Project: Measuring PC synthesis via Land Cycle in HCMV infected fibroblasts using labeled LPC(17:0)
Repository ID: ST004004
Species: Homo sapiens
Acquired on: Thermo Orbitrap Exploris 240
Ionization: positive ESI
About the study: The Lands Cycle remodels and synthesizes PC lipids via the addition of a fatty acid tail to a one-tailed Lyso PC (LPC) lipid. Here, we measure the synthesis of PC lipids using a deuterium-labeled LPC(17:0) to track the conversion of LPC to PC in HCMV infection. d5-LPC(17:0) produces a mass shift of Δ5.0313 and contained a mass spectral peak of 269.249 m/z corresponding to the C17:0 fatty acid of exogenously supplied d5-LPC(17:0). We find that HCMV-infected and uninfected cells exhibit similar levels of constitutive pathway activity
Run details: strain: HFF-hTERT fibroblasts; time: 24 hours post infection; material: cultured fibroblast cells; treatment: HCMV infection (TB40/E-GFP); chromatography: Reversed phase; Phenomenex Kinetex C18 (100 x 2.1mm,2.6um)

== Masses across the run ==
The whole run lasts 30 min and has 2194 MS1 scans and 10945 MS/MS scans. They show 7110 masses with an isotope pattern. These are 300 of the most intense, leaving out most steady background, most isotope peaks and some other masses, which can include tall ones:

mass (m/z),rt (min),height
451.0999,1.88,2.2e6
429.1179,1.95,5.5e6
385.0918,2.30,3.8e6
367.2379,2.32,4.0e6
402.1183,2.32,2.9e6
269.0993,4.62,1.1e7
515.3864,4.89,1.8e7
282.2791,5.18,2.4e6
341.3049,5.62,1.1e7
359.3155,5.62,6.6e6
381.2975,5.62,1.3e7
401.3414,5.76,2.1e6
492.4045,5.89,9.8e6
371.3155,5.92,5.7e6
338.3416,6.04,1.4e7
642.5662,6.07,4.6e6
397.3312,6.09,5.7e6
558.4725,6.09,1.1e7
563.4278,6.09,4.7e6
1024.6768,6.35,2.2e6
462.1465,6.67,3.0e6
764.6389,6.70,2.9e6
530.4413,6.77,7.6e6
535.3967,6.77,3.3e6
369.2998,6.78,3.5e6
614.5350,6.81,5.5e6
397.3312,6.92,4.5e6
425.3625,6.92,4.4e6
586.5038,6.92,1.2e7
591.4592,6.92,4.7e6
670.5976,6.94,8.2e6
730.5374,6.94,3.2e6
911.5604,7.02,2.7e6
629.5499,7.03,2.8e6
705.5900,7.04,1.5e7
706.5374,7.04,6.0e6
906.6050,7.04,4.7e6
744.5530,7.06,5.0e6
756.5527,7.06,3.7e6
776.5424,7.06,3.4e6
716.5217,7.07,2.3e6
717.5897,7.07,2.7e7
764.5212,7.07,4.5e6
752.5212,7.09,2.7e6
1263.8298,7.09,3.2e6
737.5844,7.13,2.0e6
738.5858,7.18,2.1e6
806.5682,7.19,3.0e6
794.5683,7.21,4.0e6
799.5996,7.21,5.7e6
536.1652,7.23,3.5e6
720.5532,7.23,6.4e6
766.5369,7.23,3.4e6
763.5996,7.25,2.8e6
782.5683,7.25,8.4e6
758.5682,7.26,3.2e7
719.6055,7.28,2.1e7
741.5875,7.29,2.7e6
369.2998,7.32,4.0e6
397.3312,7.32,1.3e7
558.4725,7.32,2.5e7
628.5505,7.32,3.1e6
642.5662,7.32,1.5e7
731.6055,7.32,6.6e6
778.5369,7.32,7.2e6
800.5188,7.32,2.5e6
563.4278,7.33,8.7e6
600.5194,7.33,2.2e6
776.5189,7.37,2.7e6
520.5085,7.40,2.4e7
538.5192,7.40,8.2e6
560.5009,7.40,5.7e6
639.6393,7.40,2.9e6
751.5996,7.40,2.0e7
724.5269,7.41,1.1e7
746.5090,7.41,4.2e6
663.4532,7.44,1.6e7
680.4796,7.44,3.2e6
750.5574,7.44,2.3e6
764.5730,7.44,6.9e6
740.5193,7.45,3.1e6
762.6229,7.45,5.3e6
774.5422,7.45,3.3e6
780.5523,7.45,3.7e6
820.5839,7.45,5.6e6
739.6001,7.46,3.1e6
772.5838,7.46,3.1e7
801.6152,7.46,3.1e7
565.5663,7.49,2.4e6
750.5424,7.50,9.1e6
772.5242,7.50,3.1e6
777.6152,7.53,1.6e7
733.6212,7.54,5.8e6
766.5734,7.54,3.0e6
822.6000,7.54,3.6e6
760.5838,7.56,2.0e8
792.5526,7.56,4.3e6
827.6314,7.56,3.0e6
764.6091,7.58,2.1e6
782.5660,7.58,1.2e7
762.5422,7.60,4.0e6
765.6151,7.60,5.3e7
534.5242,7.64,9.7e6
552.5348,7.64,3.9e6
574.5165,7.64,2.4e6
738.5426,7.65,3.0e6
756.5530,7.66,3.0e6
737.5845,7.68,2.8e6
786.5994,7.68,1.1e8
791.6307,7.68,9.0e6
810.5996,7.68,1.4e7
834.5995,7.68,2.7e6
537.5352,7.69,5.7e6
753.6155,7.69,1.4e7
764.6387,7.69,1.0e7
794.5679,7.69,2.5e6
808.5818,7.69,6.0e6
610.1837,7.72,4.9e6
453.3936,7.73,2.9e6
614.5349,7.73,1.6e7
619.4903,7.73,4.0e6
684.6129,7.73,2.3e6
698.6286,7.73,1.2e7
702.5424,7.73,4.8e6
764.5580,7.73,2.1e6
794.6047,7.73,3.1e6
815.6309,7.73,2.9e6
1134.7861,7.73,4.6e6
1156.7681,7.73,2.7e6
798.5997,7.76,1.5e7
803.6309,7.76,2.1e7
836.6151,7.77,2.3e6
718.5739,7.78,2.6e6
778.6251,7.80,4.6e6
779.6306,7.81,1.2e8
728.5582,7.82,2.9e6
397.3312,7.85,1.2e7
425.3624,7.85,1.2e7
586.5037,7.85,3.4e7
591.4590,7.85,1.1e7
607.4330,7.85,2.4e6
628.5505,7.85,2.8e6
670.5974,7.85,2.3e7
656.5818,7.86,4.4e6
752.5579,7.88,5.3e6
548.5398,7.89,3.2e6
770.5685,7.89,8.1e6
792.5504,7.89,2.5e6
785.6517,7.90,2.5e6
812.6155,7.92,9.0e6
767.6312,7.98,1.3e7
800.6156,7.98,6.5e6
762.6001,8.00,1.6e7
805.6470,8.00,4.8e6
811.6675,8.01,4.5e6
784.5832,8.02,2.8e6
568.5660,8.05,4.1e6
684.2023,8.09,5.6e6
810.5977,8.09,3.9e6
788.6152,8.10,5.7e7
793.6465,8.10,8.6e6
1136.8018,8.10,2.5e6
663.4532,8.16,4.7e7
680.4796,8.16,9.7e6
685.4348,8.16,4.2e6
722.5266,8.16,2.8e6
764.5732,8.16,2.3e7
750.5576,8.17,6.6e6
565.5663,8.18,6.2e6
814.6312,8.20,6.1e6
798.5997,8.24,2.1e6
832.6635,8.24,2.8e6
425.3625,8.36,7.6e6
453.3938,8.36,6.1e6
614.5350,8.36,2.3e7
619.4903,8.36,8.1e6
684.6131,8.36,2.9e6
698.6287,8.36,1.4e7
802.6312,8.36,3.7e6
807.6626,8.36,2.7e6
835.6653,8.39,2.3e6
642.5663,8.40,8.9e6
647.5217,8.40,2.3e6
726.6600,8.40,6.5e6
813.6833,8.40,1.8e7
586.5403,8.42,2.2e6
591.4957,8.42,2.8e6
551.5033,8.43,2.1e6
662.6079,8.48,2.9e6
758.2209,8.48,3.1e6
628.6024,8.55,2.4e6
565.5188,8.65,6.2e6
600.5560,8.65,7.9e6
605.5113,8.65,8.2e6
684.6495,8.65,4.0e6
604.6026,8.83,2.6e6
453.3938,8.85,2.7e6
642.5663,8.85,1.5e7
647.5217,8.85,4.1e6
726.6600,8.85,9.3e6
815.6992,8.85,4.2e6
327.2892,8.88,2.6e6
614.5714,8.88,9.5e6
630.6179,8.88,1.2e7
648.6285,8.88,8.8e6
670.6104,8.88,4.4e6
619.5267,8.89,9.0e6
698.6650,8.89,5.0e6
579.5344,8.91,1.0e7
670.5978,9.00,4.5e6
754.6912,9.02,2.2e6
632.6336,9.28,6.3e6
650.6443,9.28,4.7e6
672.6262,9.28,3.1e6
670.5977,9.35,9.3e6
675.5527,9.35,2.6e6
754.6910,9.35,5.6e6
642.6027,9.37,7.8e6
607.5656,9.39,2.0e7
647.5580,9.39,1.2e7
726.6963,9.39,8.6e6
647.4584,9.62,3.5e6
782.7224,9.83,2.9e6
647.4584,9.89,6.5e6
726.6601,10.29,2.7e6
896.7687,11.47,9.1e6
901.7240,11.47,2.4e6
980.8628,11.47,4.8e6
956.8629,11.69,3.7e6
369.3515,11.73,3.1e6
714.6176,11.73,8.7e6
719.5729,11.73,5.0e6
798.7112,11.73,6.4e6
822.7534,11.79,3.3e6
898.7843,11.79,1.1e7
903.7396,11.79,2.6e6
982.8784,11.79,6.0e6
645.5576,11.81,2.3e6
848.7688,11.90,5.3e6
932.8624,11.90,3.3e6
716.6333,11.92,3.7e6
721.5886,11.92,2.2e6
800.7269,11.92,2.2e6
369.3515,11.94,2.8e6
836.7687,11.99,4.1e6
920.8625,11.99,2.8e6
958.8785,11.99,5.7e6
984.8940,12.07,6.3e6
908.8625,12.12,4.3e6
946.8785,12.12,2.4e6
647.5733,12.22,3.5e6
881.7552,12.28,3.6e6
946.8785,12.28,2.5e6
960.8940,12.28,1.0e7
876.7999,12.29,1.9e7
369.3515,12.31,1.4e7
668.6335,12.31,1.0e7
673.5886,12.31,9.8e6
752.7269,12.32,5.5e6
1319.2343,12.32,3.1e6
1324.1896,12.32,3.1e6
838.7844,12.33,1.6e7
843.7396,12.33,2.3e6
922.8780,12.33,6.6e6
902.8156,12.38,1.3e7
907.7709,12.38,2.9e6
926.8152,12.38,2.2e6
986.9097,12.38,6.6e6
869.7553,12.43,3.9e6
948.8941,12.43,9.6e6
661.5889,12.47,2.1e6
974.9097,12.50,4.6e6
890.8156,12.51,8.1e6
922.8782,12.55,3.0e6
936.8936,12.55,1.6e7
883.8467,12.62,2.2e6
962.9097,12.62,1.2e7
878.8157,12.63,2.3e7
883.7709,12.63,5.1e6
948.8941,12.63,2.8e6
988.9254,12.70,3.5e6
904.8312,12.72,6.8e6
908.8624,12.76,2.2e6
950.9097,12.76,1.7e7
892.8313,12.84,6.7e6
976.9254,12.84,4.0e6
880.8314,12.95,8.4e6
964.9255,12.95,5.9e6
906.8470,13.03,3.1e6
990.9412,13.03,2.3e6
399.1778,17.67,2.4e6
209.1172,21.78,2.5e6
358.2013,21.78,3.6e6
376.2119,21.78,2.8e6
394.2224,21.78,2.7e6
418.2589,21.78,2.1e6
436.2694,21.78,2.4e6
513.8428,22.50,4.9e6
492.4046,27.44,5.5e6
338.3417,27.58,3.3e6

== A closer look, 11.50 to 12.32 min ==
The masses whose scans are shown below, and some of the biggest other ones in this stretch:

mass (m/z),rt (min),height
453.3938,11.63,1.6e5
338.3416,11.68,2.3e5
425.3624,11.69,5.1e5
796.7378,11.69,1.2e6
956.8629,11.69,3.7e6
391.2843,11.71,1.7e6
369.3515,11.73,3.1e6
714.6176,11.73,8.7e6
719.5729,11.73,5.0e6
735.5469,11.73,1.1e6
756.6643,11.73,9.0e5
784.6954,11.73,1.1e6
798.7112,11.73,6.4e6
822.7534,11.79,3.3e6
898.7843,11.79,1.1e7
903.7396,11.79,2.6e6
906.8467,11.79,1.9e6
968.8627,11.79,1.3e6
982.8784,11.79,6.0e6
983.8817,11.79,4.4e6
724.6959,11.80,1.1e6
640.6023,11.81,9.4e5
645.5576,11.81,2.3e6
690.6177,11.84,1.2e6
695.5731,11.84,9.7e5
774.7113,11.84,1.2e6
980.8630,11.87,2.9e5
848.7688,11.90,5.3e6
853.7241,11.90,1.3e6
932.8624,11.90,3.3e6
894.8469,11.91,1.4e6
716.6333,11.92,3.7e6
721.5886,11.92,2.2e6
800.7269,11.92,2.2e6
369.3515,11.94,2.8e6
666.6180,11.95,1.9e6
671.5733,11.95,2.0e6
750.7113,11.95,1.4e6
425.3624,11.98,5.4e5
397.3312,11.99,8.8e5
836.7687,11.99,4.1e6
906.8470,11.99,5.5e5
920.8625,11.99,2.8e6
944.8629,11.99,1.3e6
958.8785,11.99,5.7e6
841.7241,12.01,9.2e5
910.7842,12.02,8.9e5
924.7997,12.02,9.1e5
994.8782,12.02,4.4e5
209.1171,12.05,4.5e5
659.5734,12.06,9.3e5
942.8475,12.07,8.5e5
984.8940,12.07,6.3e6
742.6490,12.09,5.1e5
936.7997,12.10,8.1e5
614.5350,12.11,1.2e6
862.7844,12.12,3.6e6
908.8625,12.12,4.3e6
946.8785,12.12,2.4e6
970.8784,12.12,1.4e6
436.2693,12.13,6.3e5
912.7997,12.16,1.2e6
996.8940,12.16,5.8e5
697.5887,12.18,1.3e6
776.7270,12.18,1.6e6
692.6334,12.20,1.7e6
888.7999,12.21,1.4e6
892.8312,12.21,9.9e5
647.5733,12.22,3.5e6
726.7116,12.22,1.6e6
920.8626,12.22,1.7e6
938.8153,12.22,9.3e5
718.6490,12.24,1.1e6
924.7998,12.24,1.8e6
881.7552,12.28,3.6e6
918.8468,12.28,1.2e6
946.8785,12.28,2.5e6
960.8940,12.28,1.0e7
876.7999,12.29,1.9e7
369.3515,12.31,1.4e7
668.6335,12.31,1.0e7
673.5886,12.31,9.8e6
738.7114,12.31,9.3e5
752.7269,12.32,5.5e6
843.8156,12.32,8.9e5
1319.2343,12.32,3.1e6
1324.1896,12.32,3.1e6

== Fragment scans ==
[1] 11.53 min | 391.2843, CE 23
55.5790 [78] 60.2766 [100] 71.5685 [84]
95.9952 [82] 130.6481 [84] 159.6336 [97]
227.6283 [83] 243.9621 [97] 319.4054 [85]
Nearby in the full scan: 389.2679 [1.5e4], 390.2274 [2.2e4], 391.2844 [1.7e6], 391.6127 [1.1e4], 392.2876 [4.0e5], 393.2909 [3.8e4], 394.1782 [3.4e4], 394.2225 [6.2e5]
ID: Ion formula probably C24H39O4+. A better scan would help confirm this. Some main peaks are unassigned, so the spectrum may be mixed.

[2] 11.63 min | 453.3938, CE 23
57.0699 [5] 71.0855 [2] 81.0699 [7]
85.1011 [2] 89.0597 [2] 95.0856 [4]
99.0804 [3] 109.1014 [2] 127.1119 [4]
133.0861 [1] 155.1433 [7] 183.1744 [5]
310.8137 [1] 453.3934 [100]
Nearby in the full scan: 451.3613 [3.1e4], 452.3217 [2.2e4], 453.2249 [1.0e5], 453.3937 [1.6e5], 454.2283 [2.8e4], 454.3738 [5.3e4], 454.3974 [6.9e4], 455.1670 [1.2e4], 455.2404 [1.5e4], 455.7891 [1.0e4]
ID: The ion is C28H53O4+. Possibly formed in the source.
Fragment ions: 57.0699 C4H9+ | 71.0855 C5H11+ | 81.0699 C6H9+ | 85.1011 C6H13+ | 95.0856 C7H11+ | 99.0804 C6H11O+ | 109.1014 C8H13+ | 127.1119 C8H15O+ | 155.1433 C10H19O+ | 183.1744 C12H23O+ | 453.3934 C28H53O4+ precursor

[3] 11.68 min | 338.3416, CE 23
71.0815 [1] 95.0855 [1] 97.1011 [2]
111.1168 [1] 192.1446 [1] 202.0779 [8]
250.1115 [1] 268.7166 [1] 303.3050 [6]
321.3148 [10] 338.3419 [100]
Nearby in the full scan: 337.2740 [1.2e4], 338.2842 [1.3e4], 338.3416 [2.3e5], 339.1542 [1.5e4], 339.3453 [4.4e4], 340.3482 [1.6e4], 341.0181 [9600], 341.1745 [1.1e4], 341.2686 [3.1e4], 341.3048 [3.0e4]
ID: The ion is C22H44NO+.
Fragment ions: 95.0855 C7H11+ | 97.1011 C7H13+ | 111.1168 C8H15+ | 303.3050 C22H39+ (H2O + NH3 lost) | 321.3148 C22H41O+ (NH3 lost) | 338.3419 C22H44NO+ precursor

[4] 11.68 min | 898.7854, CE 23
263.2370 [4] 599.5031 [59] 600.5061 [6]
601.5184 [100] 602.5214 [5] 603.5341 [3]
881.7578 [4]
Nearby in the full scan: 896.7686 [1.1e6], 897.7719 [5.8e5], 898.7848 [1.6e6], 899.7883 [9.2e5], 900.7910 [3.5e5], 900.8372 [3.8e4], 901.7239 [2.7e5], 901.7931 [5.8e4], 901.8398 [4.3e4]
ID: triacylglycerol; TG 54:5; C57H100O6; [M+NH4]+.
Fragment ions: 599.5031 C39H67O4+ | 601.5184 C39H69O4+ | 881.7578 C57H101O6+ (NH3 lost)

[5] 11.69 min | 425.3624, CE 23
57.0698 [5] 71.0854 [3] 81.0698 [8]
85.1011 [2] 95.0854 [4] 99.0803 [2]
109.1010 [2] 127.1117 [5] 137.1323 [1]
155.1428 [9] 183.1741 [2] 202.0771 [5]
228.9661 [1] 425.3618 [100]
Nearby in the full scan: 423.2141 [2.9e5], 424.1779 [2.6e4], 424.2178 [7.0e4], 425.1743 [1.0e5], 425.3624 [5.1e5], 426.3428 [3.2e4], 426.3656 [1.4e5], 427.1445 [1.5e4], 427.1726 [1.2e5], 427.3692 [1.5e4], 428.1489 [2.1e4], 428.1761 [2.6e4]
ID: The ion is C26H49O4+. Possibly formed in the source.
Fragment ions: 57.0698 C4H9+ | 71.0854 C5H11+ | 81.0698 C6H9+ | 85.1011 C6H13+ | 95.0854 C7H11+ | 99.0803 C6H11O+ | 109.1010 C8H13+ | 127.1117 C8H15O+ | 137.1323 C10H17+ | 155.1428 C10H19O+ | 183.1741 C12H23O+ | 425.3618 C26H49O4+ precursor

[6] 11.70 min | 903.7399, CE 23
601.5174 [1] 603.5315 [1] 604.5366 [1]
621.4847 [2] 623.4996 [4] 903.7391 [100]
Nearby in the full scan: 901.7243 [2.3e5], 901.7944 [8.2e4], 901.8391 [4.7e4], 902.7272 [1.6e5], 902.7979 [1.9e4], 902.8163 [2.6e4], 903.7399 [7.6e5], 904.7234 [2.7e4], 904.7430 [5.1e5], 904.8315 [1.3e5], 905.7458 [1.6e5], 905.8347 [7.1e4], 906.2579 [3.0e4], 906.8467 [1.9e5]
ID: Appears at about the same time as scan 4, and the two masses fit one molecule, C57H100O6, as [M+NH4]+ there and [M+Na]+ here. So this ion is probably C57H100NaO6+.
Fragment ions: 603.5315 C37H72NaO4+ | 621.4847 C39H66NaO4+ | 623.4996 C39H68NaO4+ | 903.7391 C57H100NaO6+ precursor

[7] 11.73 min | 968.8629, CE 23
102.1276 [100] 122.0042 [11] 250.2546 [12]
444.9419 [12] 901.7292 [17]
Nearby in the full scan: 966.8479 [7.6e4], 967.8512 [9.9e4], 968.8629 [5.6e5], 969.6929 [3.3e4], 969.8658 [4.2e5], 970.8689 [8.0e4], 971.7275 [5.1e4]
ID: The ion is C62H114NO6+. Likely class: Glycerolipids.

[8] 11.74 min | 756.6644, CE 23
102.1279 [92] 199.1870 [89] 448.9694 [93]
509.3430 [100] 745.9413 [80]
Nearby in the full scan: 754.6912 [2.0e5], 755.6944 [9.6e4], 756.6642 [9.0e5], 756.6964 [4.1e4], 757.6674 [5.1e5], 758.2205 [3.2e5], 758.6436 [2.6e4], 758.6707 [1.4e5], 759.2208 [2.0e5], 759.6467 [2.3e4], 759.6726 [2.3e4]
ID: Ion formula probably C52H86NO2+. Some main peaks are unassigned, so the spectrum may be mixed.

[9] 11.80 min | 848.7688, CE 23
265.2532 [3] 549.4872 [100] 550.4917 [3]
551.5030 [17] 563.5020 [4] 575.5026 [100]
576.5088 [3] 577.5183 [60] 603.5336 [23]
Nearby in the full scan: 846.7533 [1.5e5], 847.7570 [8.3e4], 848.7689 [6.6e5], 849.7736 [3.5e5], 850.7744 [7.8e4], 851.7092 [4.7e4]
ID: triacylglycerol; TG 50:2; C53H98O6; [M+NH4]+.
Fragment ions: 549.4872 C35H65O4+ | 551.5030 C35H67O4+ | 575.5026 C37H67O4+ | 577.5183 C37H69O4+ | 603.5336 C39H71O4+

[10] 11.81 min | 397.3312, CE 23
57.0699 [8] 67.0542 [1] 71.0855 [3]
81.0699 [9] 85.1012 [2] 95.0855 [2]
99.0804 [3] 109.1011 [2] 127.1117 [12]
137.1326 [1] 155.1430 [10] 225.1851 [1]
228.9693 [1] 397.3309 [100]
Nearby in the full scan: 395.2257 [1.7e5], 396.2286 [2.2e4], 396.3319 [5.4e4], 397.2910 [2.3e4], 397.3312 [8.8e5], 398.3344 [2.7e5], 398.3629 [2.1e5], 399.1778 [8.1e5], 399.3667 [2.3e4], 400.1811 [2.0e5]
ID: The ion is C24H45O4+. Likely class: Fatty Acyls. Possibly formed in the source.
Fragment ions: 57.0699 C4H9+ | 67.0542 C5H7+ | 71.0855 C5H11+ | 81.0699 C6H9+ | 85.1012 C6H13+ | 95.0855 C7H11+ | 99.0804 C6H11O+ | 109.1011 C8H13+ | 127.1117 C8H15O+ | 137.1326 C10H17+ | 155.1430 C10H19O+ | 225.1851 C14H25O2+ | 397.3309 C24H45O4+ precursor

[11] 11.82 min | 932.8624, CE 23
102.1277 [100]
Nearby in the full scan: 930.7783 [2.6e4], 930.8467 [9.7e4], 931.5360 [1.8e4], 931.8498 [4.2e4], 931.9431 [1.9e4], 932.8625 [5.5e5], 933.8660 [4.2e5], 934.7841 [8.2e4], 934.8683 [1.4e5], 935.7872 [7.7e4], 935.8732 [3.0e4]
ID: The ion is C59H114NO6+. Likely class: Glycerolipids.

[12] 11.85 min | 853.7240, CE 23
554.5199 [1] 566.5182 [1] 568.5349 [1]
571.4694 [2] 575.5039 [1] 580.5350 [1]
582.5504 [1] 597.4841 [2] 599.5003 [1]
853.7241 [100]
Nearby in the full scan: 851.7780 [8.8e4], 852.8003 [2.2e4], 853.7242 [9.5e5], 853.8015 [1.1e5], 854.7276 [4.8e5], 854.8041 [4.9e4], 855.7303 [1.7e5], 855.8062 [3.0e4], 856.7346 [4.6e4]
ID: Appears at about the same time as scan 9, and the two masses fit one molecule, C53H98O6, as [M+NH4]+ there and [M+Na]+ here. The ion is then C53H98NaO6+.
Fragment ions: 571.4694 C35H64NaO4+ | 575.5039 C37H67O4+ | 597.4841 C37H66NaO4+ | 599.5003 C37H68NaO4+ | 853.7241 C53H98NaO6+ precursor

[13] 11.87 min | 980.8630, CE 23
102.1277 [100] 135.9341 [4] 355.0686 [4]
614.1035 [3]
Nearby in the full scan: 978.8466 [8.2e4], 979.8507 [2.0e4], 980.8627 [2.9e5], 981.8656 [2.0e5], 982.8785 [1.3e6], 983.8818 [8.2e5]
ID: The ion is C63H114NO6+.

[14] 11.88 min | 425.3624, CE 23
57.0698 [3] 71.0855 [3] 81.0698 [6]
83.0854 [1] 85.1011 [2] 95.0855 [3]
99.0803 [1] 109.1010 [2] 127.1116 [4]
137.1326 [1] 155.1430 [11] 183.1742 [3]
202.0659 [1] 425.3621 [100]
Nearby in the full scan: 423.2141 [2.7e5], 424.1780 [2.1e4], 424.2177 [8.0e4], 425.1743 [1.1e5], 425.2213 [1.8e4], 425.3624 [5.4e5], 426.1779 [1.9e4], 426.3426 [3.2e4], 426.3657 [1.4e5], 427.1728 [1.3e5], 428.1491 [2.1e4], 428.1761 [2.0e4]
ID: The ion is C26H49O4+.
Fragment ions: 57.0698 C4H9+ | 71.0855 C5H11+ | 81.0698 C6H9+ | 83.0854 C6H11+ | 85.1011 C6H13+ | 95.0855 C7H11+ | 99.0803 C6H11O+ | 109.1010 C8H13+ | 127.1116 C8H15O+ | 137.1326 C10H17+ | 155.1430 C10H19O+ | 183.1742 C12H23O+ | 425.3621 C26H49O4+ precursor

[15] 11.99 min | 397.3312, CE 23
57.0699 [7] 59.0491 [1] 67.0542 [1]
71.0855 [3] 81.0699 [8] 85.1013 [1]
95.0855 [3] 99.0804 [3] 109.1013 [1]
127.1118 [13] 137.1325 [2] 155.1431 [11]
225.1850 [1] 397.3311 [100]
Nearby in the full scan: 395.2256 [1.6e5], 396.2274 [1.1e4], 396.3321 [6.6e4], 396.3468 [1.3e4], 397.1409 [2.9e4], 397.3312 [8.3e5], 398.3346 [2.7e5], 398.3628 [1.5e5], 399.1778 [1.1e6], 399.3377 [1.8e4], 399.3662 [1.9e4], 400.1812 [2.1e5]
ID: The ion is C24H45O4+. Likely class: Fatty Acyls. Possibly formed in the source.
Fragment ions: 57.0699 C4H9+ | 59.0491 C3H7O+ | 67.0542 C5H7+ | 71.0855 C5H11+ | 81.0699 C6H9+ | 85.1013 C6H13+ | 95.0855 C7H11+ | 99.0804 C6H11O+ | 109.1013 C8H13+ | 127.1118 C8H15O+ | 137.1325 C10H17+ | 155.1431 C10H19O+ | 225.1850 C14H25O2+ | 397.3311 C24H45O4+ precursor

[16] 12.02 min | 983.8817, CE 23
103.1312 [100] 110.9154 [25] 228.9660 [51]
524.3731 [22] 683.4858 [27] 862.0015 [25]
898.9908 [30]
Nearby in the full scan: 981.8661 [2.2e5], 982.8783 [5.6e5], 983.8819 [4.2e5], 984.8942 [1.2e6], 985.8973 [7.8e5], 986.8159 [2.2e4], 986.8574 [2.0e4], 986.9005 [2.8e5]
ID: Ion formula probably C63H116NO6+. What was isolated is the M+1 isotope of that ion.

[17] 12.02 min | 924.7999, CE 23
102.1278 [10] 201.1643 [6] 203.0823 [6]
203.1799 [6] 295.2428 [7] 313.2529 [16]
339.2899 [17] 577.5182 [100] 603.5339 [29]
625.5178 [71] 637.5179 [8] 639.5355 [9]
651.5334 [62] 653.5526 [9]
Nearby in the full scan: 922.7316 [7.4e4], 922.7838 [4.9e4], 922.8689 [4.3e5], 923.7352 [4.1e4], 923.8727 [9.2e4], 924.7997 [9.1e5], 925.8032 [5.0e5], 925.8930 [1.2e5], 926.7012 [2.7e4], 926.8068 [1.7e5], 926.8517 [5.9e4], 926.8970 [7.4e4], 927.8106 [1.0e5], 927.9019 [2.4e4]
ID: Lipid: TG 56:6 (C59H102O6, [M+NH4]+).
Fragment ions: 102.1278 C6H16N+ | 201.1643 C15H21+ | 203.1799 C15H23+ | 295.2428 C22H31+ | 313.2529 C22H33O+ | 339.2899 C21H39O3+ | 577.5182 C37H69O4+ | 603.5339 C39H71O4+ | 625.5178 C41H69O4+ | 637.5179 C42H69O4+ | 639.5355 C42H71O4+ | 651.5334 C43H71O4+

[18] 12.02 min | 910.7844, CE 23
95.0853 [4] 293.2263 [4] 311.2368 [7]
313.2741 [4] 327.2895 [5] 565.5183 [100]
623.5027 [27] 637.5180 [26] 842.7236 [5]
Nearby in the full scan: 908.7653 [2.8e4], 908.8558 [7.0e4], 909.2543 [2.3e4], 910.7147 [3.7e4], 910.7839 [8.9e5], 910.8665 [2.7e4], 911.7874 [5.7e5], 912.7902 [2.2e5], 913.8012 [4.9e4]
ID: triacylglycerol; TG 55:6; C58H100O6; [M+NH4]+.
Fragment ions: 293.2263 C22H29+ | 311.2368 C22H31O+ | 327.2895 C20H39O3+ | 565.5183 C36H69O4+ | 623.5027 C41H67O4+ | 637.5180 C42H69O4+ | 842.7236 C53H96NO6+ (C5H8 lost)

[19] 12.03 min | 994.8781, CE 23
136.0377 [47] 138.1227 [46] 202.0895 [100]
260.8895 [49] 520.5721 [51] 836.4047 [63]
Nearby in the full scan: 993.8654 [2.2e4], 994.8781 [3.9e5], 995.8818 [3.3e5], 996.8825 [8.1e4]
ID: Ion formula probably C64H116NO6+. Some main peaks are unassigned, so the spectrum may be mixed.

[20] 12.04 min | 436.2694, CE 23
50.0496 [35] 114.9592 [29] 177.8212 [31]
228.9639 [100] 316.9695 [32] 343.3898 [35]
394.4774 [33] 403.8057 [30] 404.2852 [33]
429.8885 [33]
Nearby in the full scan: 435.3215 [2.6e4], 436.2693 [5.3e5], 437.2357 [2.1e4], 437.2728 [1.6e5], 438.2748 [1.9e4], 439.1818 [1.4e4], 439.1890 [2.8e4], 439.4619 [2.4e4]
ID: Ion formula probably C24H38NO6+. A better scan would help confirm this. Some main peaks are unassigned, so the spectrum may be mixed.

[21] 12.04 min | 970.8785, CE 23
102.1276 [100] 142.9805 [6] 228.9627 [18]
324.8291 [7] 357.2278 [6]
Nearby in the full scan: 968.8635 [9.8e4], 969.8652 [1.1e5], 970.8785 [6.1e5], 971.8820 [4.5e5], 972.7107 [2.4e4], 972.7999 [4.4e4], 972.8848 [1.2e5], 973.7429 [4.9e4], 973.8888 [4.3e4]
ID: The ion is C62H116NO6+.
Fragment ions: 357.2278 C19H33O6+

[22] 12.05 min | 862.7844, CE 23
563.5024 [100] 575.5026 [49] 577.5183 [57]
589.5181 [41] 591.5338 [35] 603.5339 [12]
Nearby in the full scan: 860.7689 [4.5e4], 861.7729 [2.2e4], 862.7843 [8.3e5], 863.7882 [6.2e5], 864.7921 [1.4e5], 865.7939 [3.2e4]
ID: Lipid: TG 51:2 (C54H100O6, [M+NH4]+).
Fragment ions: 563.5024 C36H67O4+ | 575.5026 C37H67O4+ | 577.5183 C37H69O4+ | 589.5181 C38H69O4+ | 591.5338 C38H71O4+ | 603.5339 C39H71O4+

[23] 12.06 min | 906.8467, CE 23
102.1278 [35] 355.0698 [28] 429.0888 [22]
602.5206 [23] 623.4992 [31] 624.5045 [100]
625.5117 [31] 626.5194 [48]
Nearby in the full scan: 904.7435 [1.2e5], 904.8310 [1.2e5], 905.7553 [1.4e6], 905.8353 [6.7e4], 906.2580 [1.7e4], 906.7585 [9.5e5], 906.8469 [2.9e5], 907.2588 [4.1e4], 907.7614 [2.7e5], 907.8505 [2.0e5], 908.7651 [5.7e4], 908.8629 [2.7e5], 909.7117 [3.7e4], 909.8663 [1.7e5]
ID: Ion formula probably C57H112NO6+. A better scan would help confirm this. The spectrum may be mixed.

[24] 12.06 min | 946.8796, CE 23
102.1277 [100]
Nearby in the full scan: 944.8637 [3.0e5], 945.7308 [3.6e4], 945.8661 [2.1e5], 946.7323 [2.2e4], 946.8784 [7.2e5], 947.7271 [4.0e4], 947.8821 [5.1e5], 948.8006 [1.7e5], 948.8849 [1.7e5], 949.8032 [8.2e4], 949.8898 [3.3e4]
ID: Ion formula probably C60H116NO6+.

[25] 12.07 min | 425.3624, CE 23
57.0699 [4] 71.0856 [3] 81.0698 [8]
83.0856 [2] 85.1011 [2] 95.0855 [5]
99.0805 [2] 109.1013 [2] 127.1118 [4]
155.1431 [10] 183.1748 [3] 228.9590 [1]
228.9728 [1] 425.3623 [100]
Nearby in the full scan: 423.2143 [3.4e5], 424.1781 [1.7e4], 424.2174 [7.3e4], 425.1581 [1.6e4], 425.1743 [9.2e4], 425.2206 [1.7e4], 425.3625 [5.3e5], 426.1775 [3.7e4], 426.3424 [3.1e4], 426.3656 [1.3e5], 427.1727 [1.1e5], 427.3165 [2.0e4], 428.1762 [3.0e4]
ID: The ion is C26H49O4+. Possibly formed in the source.
Fragment ions: 57.0699 C4H9+ | 71.0856 C5H11+ | 81.0698 C6H9+ | 83.0856 C6H11+ | 85.1011 C6H13+ | 95.0855 C7H11+ | 99.0805 C6H11O+ | 109.1013 C8H13+ | 127.1118 C8H15O+ | 155.1431 C10H19O+ | 183.1748 C12H23O+ | 425.3623 C26H49O4+ precursor

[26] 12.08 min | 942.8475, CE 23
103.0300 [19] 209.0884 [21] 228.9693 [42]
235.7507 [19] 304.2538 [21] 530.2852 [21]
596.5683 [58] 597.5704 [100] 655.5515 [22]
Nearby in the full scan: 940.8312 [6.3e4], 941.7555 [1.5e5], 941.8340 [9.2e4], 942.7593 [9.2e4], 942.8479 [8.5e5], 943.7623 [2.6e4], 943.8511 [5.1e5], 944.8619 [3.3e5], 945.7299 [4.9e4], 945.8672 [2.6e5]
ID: Ion formula probably C60H112NO6+.

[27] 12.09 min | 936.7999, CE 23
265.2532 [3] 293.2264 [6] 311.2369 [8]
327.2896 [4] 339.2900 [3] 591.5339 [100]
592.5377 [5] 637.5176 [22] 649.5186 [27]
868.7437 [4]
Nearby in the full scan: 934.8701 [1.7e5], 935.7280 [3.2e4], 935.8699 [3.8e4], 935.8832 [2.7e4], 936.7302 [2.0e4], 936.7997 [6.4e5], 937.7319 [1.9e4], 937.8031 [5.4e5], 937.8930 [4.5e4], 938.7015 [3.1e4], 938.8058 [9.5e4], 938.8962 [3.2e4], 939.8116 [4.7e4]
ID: Level 3: TG 57:7 | C60H102O6 | [M+NH4]+. Sum composition; the individual chains are not resolved.
Fragment ions: 293.2264 C22H29+ | 311.2369 C22H31O+ | 327.2896 C20H39O3+ | 591.5339 C38H71O4+ | 637.5176 C42H69O4+ | 649.5186 C43H69O4+

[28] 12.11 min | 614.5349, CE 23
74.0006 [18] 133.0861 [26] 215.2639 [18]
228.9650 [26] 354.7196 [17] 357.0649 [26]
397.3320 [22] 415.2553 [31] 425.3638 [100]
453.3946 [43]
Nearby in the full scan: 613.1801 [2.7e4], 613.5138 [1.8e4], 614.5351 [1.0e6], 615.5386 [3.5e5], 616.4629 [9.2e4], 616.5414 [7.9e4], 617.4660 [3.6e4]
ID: Ion formula probably C36H72NO6+.
Fragment ions: 397.3320 C24H45O4+ | 425.3638 C26H49O4+ | 453.3946 C28H53O4+

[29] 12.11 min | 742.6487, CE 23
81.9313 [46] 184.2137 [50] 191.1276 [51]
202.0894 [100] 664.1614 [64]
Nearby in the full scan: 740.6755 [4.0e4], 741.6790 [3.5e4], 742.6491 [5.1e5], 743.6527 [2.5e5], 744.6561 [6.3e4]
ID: Ion formula probably C51H84NO2+. A better scan would help confirm this. Some main peaks are unassigned, so the spectrum may be mixed.

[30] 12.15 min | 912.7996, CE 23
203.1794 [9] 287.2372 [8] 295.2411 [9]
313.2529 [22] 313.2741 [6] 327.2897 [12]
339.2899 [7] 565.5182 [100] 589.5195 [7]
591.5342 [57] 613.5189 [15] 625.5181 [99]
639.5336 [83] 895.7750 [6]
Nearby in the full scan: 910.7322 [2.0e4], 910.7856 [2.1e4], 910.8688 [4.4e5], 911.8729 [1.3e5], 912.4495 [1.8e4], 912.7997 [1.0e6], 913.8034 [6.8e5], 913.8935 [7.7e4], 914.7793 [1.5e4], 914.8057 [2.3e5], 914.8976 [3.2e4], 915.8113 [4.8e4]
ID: [M+NH4]+ of TG 55:5, C58H102O6 (rule-based lipid annotation).
Fragment ions: 203.1794 C15H23+ | 287.2372 C20H31O+ | 295.2411 C22H31+ | 313.2529 C22H33O+ | 313.2741 C19H37O3+ | 327.2897 C20H39O3+ | 339.2899 C21H39O3+ | 565.5182 C36H69O4+ | 589.5195 C38H69O4+ | 591.5342 C38H71O4+ | 613.5189 C40H69O4+ | 625.5181 C41H69O4+ | 639.5336 C42H71O4+ | 895.7750 C58H103O6+ (NH3 lost)

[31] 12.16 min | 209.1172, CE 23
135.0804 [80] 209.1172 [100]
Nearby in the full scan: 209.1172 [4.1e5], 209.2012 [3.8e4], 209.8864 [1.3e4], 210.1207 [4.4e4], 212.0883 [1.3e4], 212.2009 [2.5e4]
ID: C12H17O3+; most likely C12H16O3 as [M+H]+. No structure assigned.
Fragment ions: 135.0804 C9H11O+ (C3H6O2 lost) | 209.1172 C12H17O3+ precursor

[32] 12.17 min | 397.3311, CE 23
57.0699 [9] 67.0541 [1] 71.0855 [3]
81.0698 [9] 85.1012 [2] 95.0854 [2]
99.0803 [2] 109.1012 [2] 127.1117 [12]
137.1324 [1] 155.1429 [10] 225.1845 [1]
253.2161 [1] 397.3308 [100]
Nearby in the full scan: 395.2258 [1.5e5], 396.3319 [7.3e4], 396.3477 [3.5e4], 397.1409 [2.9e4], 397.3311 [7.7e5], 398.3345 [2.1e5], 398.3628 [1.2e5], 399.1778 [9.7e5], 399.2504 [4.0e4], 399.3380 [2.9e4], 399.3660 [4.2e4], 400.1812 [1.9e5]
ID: The ion is C24H45O4+. Possibly formed in the source.
Fragment ions: 57.0699 C4H9+ | 67.0541 C5H7+ | 71.0855 C5H11+ | 81.0698 C6H9+ | 85.1012 C6H13+ | 95.0854 C7H11+ | 99.0803 C6H11O+ | 109.1012 C8H13+ | 127.1117 C8H15O+ | 137.1324 C10H17+ | 155.1429 C10H19O+ | 225.1845 C14H25O2+ | 253.2161 C16H29O2+ | 397.3308 C24H45O4+ precursor

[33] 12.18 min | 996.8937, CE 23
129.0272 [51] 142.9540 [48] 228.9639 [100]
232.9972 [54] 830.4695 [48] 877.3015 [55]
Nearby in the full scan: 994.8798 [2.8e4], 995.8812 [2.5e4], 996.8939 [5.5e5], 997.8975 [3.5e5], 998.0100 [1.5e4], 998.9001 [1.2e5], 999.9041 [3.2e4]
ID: Ion formula probably C64H118NO6+. Some main peaks are unassigned, so the spectrum may be mixed.

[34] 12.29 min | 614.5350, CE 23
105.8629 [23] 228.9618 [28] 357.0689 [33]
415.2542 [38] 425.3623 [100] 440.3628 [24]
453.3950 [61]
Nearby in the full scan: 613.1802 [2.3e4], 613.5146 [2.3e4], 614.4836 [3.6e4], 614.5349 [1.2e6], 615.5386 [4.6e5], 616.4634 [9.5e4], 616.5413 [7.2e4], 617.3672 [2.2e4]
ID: Ion formula probably C36H72NO6+.
Fragment ions: 425.3623 C26H49O4+ | 453.3950 C28H53O4+

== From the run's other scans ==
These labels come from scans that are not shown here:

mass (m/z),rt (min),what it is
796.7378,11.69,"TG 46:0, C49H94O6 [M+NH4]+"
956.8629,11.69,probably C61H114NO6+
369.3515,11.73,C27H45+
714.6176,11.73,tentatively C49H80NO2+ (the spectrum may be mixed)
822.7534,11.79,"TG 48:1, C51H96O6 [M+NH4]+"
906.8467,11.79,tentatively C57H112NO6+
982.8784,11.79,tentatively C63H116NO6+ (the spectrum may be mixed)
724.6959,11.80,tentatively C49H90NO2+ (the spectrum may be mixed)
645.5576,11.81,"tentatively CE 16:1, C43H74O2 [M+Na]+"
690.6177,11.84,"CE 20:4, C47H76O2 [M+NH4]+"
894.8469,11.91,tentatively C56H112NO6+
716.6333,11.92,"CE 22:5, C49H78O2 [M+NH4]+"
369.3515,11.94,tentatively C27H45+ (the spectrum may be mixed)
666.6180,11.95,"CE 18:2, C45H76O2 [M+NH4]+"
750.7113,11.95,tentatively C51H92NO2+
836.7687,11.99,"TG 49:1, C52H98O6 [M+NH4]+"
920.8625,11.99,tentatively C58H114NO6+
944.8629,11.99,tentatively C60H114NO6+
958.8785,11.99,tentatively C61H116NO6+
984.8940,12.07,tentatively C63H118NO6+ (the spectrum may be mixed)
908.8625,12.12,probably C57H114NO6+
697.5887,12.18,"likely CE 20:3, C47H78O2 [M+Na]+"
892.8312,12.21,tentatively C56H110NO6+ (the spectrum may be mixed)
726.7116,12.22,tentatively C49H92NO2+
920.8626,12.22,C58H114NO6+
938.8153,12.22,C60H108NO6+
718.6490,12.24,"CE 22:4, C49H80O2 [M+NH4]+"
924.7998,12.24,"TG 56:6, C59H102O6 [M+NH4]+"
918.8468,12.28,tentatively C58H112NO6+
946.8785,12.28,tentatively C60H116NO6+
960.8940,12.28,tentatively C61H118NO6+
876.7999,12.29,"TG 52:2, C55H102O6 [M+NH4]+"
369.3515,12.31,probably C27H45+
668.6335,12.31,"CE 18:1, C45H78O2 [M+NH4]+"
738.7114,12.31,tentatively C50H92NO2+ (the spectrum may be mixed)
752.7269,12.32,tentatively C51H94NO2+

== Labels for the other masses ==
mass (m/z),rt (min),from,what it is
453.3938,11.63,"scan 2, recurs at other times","C28H53O4+ (perhaps background, or a peak's tail)"
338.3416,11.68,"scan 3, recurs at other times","C22H44NO+ (perhaps background, or a peak's tail)"
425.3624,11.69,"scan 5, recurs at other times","C26H49O4+ (perhaps background, or a peak's tail)"
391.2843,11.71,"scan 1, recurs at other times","tentatively C24H39O4+ (the spectrum may be mixed) (perhaps background, or a peak's tail)"
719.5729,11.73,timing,probably [M+Na]+ of the molecule that gives 714.6176 (tentatively C49H76O2)
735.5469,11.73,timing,probably [M+K]+ of the molecule that gives 714.6176 (tentatively C49H76O2)
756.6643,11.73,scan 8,tentatively C52H86NO2+ (the spectrum may be mixed)
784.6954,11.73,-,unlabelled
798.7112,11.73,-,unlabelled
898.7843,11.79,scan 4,"TG 54:5, C57H100O6 [M+NH4]+"
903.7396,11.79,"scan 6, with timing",probably [M+Na]+ of the molecule that gives 898.7843 (TG 54:5)
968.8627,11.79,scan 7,C62H114NO6+
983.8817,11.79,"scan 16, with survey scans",probably an isotope peak of 982.8784
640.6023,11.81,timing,probably [M+NH4]+ of the molecule that gives 645.5576 (tentatively CE 16:1)
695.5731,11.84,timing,probably [M+Na]+ of the molecule that gives 690.6177 (CE 20:4)
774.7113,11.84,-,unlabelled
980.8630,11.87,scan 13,C63H114NO6+
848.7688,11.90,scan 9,"TG 50:2, C53H98O6 [M+NH4]+"
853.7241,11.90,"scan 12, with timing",probably [M+Na]+ of the molecule that gives 848.7688 (TG 50:2)
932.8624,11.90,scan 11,C59H114NO6+
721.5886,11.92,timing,probably [M+Na]+ of the molecule that gives 716.6333 (CE 22:5)
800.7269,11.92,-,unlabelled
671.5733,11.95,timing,probably [M+Na]+ of the molecule that gives 666.6180 (CE 18:2)
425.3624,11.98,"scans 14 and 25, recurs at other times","C26H49O4+ (perhaps background, or a peak's tail)"
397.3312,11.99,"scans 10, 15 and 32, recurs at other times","C24H45O4+ (perhaps background, or a peak's tail)"
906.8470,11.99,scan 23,tentatively C57H112NO6+ (the spectrum may be mixed)
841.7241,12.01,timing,probably [M+Na]+ of the molecule that gives 836.7687 (TG 49:1)
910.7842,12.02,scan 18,"TG 55:6, C58H100O6 [M+NH4]+"
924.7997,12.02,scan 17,"TG 56:6, C59H102O6 [M+NH4]+"
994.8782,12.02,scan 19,tentatively C64H116NO6+ (the spectrum may be mixed)
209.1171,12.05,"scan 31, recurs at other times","probably C12H16O3 [M+H]+ (perhaps background, or a peak's tail)"
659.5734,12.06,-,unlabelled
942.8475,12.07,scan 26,tentatively C60H112NO6+
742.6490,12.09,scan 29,tentatively C51H84NO2+ (the spectrum may be mixed)
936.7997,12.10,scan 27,"TG 57:7, C60H102O6 [M+NH4]+"
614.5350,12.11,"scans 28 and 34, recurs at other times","tentatively C36H72NO6+ (perhaps background, or a peak's tail)"
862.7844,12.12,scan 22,"TG 51:2, C54H100O6 [M+NH4]+"
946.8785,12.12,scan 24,tentatively C60H116NO6+
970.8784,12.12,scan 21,C62H116NO6+
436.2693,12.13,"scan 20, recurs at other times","tentatively C24H38NO6+ (the spectrum may be mixed) (perhaps background, or a peak's tail)"
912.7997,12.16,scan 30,"TG 55:5, C58H102O6 [M+NH4]+"
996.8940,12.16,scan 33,tentatively C64H118NO6+ (the spectrum may be mixed)
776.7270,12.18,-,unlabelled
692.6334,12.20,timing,probably [M+NH4]+ of the molecule that gives 697.5887 (likely CE 20:3)
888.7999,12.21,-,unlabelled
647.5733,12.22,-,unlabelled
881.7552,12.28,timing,probably [M+Na]+ of the molecule that gives 876.7999 (TG 52:2)
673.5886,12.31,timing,probably [M+Na]+ of the molecule that gives 668.6335 (CE 18:1)
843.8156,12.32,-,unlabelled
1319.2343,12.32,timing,probably [2M+NH4]+ of the molecule that gives 668.6335 (CE 18:1)
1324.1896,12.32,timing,probably [2M+Na]+ of the molecule that gives 668.6335 (CE 18:1)

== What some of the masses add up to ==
- At 11.73 min, 3 masses probably come from one molecule, C49H76O2: 714.6176 [M+NH4]+, 719.5729 [M+Na]+ and 735.5469 [M+K]+.
- At 11.79 min, 2 masses probably come from one molecule, TG 54:5 (C57H100O6): 898.7843 [M+NH4]+ and 903.7396 [M+Na]+.
- At 11.81 min, 2 masses probably come from one molecule, tentatively CE 16:1 (C43H74O2): 645.5576 [M+Na]+ and 640.6023 [M+NH4]+.
- At 11.84 min, 2 masses probably come from one molecule, CE 20:4 (C47H76O2): 690.6177 [M+NH4]+ and 695.5731 [M+Na]+.
- At 11.90 min, 2 masses probably come from one molecule, TG 50:2 (C53H98O6): 848.7688 [M+NH4]+ and 853.7241 [M+Na]+.
- At 11.92 min, 2 masses probably come from one molecule, CE 22:5 (C49H78O2): 716.6333 [M+NH4]+ and 721.5886 [M+Na]+.
- At 11.95 min, 2 masses probably come from one molecule, CE 18:2 (C45H76O2): 666.6180 [M+NH4]+ and 671.5733 [M+Na]+.
- At 11.99 min, 2 masses probably come from one molecule, TG 49:1 (C52H98O6): 836.7687 [M+NH4]+ and 841.7241 [M+Na]+.
- At 12.18 min, 2 masses probably come from one molecule, likely CE 20:3 (C47H78O2): 697.5887 [M+Na]+ and 692.6334 [M+NH4]+.
- At 12.29 min, 2 masses probably come from one molecule, TG 52:2 (C55H102O6): 876.7999 [M+NH4]+ and 881.7552 [M+Na]+.
- At 12.31 min, 4 masses probably come from one molecule, CE 18:1 (C45H78O2): 668.6335 [M+NH4]+, 673.5886 [M+Na]+, 1324.1896 [2M+Na]+ and 1319.2343 [2M+NH4]+.